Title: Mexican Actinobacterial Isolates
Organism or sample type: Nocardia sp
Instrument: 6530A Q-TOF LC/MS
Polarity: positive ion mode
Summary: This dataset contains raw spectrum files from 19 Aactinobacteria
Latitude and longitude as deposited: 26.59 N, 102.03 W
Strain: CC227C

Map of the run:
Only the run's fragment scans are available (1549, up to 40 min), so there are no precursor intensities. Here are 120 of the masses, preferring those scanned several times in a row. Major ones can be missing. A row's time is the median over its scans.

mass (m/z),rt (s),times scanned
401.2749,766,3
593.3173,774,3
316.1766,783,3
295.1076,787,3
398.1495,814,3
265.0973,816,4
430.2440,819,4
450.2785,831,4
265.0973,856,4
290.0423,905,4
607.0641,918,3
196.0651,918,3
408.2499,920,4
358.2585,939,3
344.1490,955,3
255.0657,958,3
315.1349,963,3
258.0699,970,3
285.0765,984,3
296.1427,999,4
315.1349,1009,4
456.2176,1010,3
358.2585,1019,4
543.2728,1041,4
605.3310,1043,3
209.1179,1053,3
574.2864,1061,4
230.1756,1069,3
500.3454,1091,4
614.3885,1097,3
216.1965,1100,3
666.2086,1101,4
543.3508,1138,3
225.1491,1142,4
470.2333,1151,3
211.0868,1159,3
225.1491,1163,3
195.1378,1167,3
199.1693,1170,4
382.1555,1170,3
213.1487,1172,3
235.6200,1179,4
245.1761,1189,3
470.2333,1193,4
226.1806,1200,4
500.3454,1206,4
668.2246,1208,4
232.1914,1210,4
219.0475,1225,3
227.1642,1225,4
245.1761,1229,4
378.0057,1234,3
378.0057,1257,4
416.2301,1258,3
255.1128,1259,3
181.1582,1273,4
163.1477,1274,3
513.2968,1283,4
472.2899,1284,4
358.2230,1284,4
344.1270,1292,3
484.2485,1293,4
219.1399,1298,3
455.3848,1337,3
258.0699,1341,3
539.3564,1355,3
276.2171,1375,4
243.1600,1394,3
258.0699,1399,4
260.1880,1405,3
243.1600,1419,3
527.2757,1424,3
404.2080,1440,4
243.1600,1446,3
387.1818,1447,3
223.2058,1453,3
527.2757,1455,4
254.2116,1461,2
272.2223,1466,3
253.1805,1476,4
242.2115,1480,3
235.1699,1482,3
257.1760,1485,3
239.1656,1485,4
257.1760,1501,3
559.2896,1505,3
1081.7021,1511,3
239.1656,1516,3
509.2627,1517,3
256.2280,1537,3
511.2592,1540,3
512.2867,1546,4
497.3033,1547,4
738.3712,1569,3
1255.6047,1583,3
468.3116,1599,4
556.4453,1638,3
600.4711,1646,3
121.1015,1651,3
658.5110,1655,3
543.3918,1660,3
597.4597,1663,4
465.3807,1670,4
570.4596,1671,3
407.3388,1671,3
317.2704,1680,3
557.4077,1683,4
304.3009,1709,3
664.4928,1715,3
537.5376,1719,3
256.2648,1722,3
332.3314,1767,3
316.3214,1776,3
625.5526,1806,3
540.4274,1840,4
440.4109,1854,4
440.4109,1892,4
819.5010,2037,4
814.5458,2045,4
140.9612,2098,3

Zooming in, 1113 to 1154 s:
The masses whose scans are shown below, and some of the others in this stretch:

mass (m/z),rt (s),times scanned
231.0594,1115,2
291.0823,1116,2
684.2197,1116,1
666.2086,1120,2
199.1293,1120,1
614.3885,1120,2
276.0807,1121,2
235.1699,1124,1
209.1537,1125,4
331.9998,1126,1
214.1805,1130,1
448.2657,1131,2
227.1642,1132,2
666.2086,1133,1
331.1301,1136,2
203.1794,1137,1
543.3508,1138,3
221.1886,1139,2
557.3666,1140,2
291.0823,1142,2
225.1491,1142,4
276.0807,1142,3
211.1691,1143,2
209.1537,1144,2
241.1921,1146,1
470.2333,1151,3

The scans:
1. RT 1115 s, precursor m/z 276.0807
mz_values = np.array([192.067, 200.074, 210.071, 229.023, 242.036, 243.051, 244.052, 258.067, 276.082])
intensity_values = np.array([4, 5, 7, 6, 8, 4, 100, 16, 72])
Tentative: Collismycin A (C13H13N3O2S, [M+H]+), COc1cc(-c2ccccn2)nc(C=NO)c1SC, or a close isomer.
Assigned peaks:
- 242.036 C12H8N3OS+
- 244.052 C12H10N3OS+ (loss of CH4O)
- 258.067 C13H12N3OS+ (loss of H2O)
- 276.082 C13H14N3O2S+ precursor

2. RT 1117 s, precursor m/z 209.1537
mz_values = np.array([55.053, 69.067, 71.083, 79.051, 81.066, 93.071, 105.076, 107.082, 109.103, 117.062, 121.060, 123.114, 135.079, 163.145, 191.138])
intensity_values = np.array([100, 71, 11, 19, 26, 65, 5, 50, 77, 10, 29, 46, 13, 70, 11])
Ion formula C13H21O2+; adduct and structure open. Some main peaks are unassigned, so the spectrum may be mixed.

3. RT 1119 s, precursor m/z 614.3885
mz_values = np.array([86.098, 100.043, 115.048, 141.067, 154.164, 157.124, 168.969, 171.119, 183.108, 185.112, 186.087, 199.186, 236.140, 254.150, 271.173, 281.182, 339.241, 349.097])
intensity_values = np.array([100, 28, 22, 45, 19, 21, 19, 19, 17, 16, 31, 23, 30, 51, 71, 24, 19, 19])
Small ions: 115.048 C4H7N2O2+, 86.098 C5H12N+.

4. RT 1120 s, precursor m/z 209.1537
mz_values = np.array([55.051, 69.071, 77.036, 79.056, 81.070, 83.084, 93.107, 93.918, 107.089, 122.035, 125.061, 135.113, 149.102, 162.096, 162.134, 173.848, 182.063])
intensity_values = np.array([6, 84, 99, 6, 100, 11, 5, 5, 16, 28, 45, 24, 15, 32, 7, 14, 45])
Ion formula C13H21O2+; adduct and structure open. This scan alone may not settle the call.

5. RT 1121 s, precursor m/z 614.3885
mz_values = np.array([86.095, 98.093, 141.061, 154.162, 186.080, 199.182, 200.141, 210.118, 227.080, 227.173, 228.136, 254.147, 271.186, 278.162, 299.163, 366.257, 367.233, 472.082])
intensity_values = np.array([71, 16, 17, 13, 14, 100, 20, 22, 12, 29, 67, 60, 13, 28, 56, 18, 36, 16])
Small ions: 86.095 C5H12N+.

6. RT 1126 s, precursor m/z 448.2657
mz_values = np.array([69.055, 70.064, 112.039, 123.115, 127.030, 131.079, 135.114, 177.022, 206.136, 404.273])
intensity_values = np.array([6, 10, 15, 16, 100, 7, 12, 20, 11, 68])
Mass differences fit CO2 to 404.273. Small ions: 70.064 C4H8N+.

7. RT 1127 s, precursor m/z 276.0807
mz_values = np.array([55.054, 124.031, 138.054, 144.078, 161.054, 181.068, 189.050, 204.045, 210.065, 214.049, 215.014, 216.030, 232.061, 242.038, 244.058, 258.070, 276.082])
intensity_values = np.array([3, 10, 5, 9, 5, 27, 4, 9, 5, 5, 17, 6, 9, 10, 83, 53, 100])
Tentative composition C13H14N3O2S+.
Assigned peaks:
- 55.054 C4H7+
- 138.054 C7H8NO2+
- 144.078 C5H10N3O2+
- 181.068 C10H13OS+ (loss of C3HN3O)
- 189.050 C10H9N2S+ (loss of C3H5NO2)
- 204.045 C11H10NOS+ (loss of C2H4N2O)
- 210.065 C12H8N3O+
- 242.038 C12H8N3OS+
- 258.070 C13H12N3OS+ (loss of H2O)
- 276.082 C13H14N3O2S+ precursor

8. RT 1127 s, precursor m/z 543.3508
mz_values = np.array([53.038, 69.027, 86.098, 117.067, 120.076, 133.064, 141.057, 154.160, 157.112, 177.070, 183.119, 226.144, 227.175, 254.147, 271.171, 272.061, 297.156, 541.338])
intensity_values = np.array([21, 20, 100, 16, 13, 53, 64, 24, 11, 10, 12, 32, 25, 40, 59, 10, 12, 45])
Small ions: 154.160 C10H20N+, 86.098 C5H12N+.

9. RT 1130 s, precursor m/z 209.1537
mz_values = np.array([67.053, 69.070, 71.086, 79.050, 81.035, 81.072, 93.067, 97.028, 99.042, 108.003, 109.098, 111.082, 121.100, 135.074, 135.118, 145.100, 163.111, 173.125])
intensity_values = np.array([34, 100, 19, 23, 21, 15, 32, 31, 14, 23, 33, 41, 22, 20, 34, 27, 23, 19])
Ion formula C13H21O2+; adduct and structure open.
Assigned peaks:
- 67.053 C5H7+
- 69.070 C5H9+
- 71.086 C5H11+
- 81.035 C5H5O+
- 97.028 C5H5O2+
- 99.042 C5H7O2+
- 121.100 C9H13+ (loss of C4H8O2)
- 135.118 C10H15+ (loss of C3H6O2)
- 145.100 C11H13+
- 163.111 C11H15O+ (loss of C2H6O)

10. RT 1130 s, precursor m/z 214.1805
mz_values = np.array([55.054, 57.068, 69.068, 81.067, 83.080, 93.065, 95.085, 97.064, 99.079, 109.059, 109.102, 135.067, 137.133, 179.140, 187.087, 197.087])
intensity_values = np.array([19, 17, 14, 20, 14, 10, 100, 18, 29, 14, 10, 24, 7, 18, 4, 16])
Ion formula C12H24NO2+; adduct and structure open.
Assigned peaks:
- 55.054 C4H7+
- 57.068 C4H9+
- 69.068 C5H9+
- 95.085 C7H11+
- 97.064 C6H9O+
- 99.079 C6H11O+
- 109.102 C8H13+
- 137.133 C10H17+ (loss of C2H7NO2)

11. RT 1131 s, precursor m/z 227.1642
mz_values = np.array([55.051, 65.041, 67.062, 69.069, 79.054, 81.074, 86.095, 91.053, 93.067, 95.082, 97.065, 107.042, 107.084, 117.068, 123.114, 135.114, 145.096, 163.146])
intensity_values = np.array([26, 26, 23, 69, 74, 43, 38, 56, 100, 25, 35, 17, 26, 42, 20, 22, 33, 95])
Mass differences fit CH2O2 + H2O to 163.146. Small ions: 69.069 C5H9+.

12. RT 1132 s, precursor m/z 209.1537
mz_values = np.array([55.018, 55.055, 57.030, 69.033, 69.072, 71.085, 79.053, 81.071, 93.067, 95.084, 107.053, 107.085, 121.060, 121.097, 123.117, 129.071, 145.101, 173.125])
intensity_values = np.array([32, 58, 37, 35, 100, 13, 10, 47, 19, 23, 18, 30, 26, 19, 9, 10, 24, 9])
Ion formula C13H21O2+; adduct and structure open.
Assigned peaks:
- 55.018 C3H3O+
- 55.055 C4H7+
- 69.033 C4H5O+
- 71.085 C5H11+
- 79.053 C6H7+
- 81.071 C6H9+
- 95.084 C7H11+
- 107.085 C8H11+
- 123.117 C9H15+ (loss of C4H6O2)
- 129.071 C10H9+
- 145.101 C11H13+

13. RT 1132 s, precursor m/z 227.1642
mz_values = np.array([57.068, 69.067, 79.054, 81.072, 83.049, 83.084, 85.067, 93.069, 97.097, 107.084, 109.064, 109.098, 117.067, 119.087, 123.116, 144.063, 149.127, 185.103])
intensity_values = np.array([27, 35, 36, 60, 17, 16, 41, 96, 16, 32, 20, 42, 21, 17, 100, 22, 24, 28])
Ion formula C13H23O3+; adduct and structure open. Some main peaks are unassigned, so the spectrum may be mixed.

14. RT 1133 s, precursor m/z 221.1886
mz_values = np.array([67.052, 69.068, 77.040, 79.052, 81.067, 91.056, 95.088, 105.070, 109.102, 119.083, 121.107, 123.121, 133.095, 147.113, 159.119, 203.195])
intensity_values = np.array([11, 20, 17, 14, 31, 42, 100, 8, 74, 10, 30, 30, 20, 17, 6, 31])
Ion formula C15H25O+; adduct and structure open. Some main peaks are unassigned, so the spectrum may be mixed.

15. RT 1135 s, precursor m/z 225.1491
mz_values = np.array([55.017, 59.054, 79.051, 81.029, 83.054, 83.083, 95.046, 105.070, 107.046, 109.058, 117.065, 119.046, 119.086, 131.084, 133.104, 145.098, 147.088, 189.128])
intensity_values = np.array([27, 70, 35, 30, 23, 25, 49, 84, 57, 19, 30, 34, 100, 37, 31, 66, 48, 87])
C13H21O3+; most likely C13H20O3 as [M+H]+. No structure assigned. Some main peaks are unassigned, so the spectrum may be mixed.

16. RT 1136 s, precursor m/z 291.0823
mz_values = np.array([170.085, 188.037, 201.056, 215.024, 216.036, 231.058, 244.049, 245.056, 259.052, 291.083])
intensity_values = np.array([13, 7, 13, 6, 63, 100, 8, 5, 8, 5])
C14H15N2O3S+; most likely C14H14N2O3S as [M+H]+. No structure assigned.
Assigned peaks:
- 188.037 C7H10NO3S+
- 231.058 C12H11N2OS+ (loss of C2H4O2)
- 259.052 C13H11N2O2S+ (loss of CH4O)

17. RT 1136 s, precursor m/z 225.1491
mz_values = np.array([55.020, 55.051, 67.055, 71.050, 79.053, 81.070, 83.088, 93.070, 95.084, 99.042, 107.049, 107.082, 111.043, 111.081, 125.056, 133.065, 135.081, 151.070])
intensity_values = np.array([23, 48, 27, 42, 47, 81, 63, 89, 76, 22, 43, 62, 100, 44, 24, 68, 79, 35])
Ion formula C13H21O3+; adduct and structure open.
Assigned peaks:
- 55.020 C3H3O+
- 67.055 C5H7+
- 71.050 C4H7O+
- 79.053 C6H7+
- 81.070 C6H9+
- 93.070 C7H9+
- 95.084 C7H11+
- 107.049 C7H7O+
- 111.043 C6H7O2+
- 111.081 C7H11O+
- 135.081 C9H11O+ (loss of C4H10O2)

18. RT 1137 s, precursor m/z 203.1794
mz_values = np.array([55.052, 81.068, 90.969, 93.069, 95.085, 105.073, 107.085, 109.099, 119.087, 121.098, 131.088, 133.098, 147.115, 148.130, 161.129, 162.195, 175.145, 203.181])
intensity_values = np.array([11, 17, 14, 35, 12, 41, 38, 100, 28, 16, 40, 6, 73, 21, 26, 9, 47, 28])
Ion formula C15H23+; adduct and structure open. This scan alone may not settle the call. Some main peaks are unassigned, so the spectrum may be mixed.

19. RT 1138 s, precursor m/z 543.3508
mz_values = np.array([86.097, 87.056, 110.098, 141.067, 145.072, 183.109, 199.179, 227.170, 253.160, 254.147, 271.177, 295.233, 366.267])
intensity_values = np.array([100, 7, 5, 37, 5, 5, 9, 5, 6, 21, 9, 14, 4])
Small ions: 87.056 C3H7N2O+, 86.097 C5H12N+.

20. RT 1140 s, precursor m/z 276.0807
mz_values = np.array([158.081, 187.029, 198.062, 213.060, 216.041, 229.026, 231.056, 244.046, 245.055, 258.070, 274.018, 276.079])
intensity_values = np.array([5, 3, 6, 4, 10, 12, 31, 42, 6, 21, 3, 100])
Tentative composition C13H14N3O2S+. This scan alone may not settle the call.

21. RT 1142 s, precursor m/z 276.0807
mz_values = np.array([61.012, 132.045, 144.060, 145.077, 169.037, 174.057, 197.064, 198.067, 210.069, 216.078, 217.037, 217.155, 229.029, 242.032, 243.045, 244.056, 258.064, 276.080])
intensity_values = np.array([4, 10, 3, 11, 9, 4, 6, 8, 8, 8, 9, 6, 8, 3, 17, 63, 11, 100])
Likely Collismycin A, COc1cc(-c2ccccn2)nc(C=NO)c1SC (C13H13N3O2S, [M+H]+). Class: Pyridines and derivatives.
Assigned peaks:
- 61.012 C2H5S+
- 132.045 C8H6NO+
- 145.077 C9H9N2+
- 210.069 C9H12N3OS+ (loss of C4H2O)
- 244.056 C12H10N3OS+ (loss of CH4O)
- 276.080 C13H14N3O2S+ precursor
Possible structures for C13H13N3O2S [M+H]+ (probability):
- Collismycin A, COc1cc(-c2ccccn2)nc(C=NO)c1SC: 85%
- none of these: 15%

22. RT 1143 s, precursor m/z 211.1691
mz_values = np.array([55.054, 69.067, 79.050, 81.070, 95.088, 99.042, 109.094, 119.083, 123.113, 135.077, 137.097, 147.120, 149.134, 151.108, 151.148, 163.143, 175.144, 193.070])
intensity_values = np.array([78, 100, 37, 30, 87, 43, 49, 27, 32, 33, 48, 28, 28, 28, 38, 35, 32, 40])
Tentative composition C13H23O2+. Some main peaks are unassigned, so the spectrum may be mixed.

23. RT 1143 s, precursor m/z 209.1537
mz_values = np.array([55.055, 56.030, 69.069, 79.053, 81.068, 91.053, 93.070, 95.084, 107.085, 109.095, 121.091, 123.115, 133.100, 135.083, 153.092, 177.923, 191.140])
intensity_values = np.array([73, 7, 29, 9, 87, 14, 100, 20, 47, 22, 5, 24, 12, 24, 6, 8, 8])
Ion formula C13H21O2+; adduct and structure open.
Assigned peaks:
- 55.055 C4H7+
- 69.069 C5H9+
- 79.053 C6H7+
- 81.068 C6H9+
- 91.053 C7H7+
- 93.070 C7H9+
- 95.084 C7H11+
- 107.085 C8H11+
- 123.115 C9H15+ (loss of C4H6O2)
- 133.100 C10H13+ (loss of C3H8O2)
- 153.092 C9H13O2+ (loss of C4H8)

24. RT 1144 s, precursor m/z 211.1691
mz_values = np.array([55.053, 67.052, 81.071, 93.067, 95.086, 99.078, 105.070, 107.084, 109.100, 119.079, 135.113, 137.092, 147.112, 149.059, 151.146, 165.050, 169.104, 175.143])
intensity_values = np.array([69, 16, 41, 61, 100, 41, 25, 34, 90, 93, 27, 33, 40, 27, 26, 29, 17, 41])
C13H23O2+; most likely C13H22O2 as [M+H]+. No structure assigned.

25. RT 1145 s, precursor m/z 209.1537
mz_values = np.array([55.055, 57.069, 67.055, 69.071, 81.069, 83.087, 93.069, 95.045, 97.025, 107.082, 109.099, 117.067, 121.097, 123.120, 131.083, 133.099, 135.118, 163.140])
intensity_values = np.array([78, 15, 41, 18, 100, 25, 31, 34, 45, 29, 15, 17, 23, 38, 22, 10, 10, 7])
Ion formula C13H21O2+; adduct and structure open.
Assigned peaks:
- 55.055 C4H7+
- 57.069 C4H9+
- 67.055 C5H7+
- 69.071 C5H9+
- 81.069 C6H9+
- 83.087 C6H11+
- 93.069 C7H9+
- 109.099 C8H13+
- 133.099 C10H13+ (loss of C3H8O2)
- 135.118 C10H15+ (loss of C3H6O2)
Possible structures for C13H20O2 [M+H]+ (probability):
- CC(=O)C=CC12OC1(C)CCCC2(C)C: 32%
- none of these: 68%

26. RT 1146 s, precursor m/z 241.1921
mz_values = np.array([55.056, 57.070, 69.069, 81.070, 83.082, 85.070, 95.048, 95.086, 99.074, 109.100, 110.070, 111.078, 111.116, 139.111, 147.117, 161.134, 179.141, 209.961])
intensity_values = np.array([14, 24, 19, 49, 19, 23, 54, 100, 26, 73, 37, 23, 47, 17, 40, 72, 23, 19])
Tentative composition C13H25N2O2+. This scan alone may not settle the call.
Assigned peaks:
- 57.070 C4H9+
- 69.069 C5H9+
- 81.070 C6H9+
- 95.048 C6H7O+
- 95.086 C7H11+
- 109.100 C8H13+
- 111.116 C8H15+
- 139.111 C9H15O+
- 147.117 C11H15+
- 161.134 C12H17+
- 179.141 C12H19O+ (loss of CH6N2O)

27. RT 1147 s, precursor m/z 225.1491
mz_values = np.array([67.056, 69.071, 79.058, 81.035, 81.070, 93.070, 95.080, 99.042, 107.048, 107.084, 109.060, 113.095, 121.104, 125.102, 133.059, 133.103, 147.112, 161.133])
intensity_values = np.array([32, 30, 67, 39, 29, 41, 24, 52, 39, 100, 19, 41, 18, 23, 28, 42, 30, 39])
Tentative composition C13H21O3+.
Assigned peaks:
- 67.056 C5H7+
- 69.071 C5H9+
- 81.035 C5H5O+
- 81.070 C6H9+
- 93.070 C7H9+
- 107.048 C7H7O+
- 107.084 C8H11+
- 113.095 C7H13O+
- 133.103 C10H13+ (loss of C3H8O3)
- 161.133 C12H17+ (loss of CH2O2 + H2O)

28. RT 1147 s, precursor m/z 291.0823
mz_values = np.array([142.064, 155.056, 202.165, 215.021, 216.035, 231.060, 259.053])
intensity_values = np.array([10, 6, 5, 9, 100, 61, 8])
C14H15N2O3S+; most likely C14H14N2O3S as [M+H]+. No structure assigned.
Assigned peaks:
- 142.064 C10H8N+
- 231.060 C12H11N2OS+ (loss of C2H4O2)
- 259.053 C13H11N2O2S+ (loss of CH4O)

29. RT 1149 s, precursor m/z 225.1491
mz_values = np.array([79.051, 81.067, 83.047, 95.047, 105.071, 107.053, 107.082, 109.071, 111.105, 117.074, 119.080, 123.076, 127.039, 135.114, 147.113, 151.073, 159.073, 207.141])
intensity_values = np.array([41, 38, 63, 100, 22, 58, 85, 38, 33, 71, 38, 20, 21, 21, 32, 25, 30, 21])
Ion formula C13H21O3+; adduct and structure open. Some main peaks are unassigned, so the spectrum may be mixed.

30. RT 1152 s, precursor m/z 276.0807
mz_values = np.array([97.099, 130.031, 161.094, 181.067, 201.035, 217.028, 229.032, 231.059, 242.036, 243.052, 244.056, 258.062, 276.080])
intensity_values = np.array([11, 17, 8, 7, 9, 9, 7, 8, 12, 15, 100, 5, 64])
[M+H]+ of C13H13N3O2S; best candidate, uncertain: Collismycin A, COc1cc(-c2ccccn2)nc(C=NO)c1SC. This scan alone may not settle the call.
Assigned peaks:
- 130.031 C5H8NOS+
- 181.067 C10H13OS+ (loss of C3HN3O)
- 201.035 C12H9OS+ (loss of CH5N3O)
- 231.059 C12H11N2OS+ (loss of CH3NO)
- 242.036 C12H8N3OS+
- 244.056 C12H10N3OS+ (loss of CH4O)
- 276.080 C13H14N3O2S+ precursor
Possible structures for C13H13N3O2S [M+H]+ (probability):
- Collismycin A, COc1cc(-c2ccccn2)nc(C=NO)c1SC: 65%
- none of these: 35%

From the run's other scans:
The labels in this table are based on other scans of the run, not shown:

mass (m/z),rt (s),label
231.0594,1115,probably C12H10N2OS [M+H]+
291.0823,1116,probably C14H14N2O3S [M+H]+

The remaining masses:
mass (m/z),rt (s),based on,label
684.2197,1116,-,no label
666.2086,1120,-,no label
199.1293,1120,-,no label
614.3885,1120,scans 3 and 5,no label
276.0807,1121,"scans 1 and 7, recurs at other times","tentatively Collismycin A or an isomer, C13H13N3O2S [M+H]+ (perhaps background, or a peak's tail)"
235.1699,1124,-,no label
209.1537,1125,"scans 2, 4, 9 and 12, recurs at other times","probably C13H21O2+ (the spectrum may be mixed) (perhaps background, or a peak's tail)"
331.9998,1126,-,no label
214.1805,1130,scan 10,C12H24NO2+
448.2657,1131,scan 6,no label
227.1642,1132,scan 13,probably C13H23O3+ (the spectrum may be mixed)
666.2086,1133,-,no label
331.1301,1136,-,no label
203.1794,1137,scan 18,probably C15H23+ (the spectrum may be mixed)
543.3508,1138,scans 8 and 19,no label
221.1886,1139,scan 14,probably C15H25O+ (the spectrum may be mixed)
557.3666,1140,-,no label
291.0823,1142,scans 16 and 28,probably C14H14N2O3S [M+H]+
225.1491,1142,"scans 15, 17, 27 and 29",probably C13H20O3 [M+H]+ (the spectrum may be mixed)
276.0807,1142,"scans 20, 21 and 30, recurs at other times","likely Collismycin A, C13H13N3O2S [M+H]+ (perhaps background, or a peak's tail)"
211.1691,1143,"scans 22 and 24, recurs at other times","probably C13H22O2 [M+H]+ (perhaps background, or a peak's tail)"
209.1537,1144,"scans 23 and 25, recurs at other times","C13H21O2+ (perhaps background, or a peak's tail)"
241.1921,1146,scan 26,tentatively C13H25N2O2+
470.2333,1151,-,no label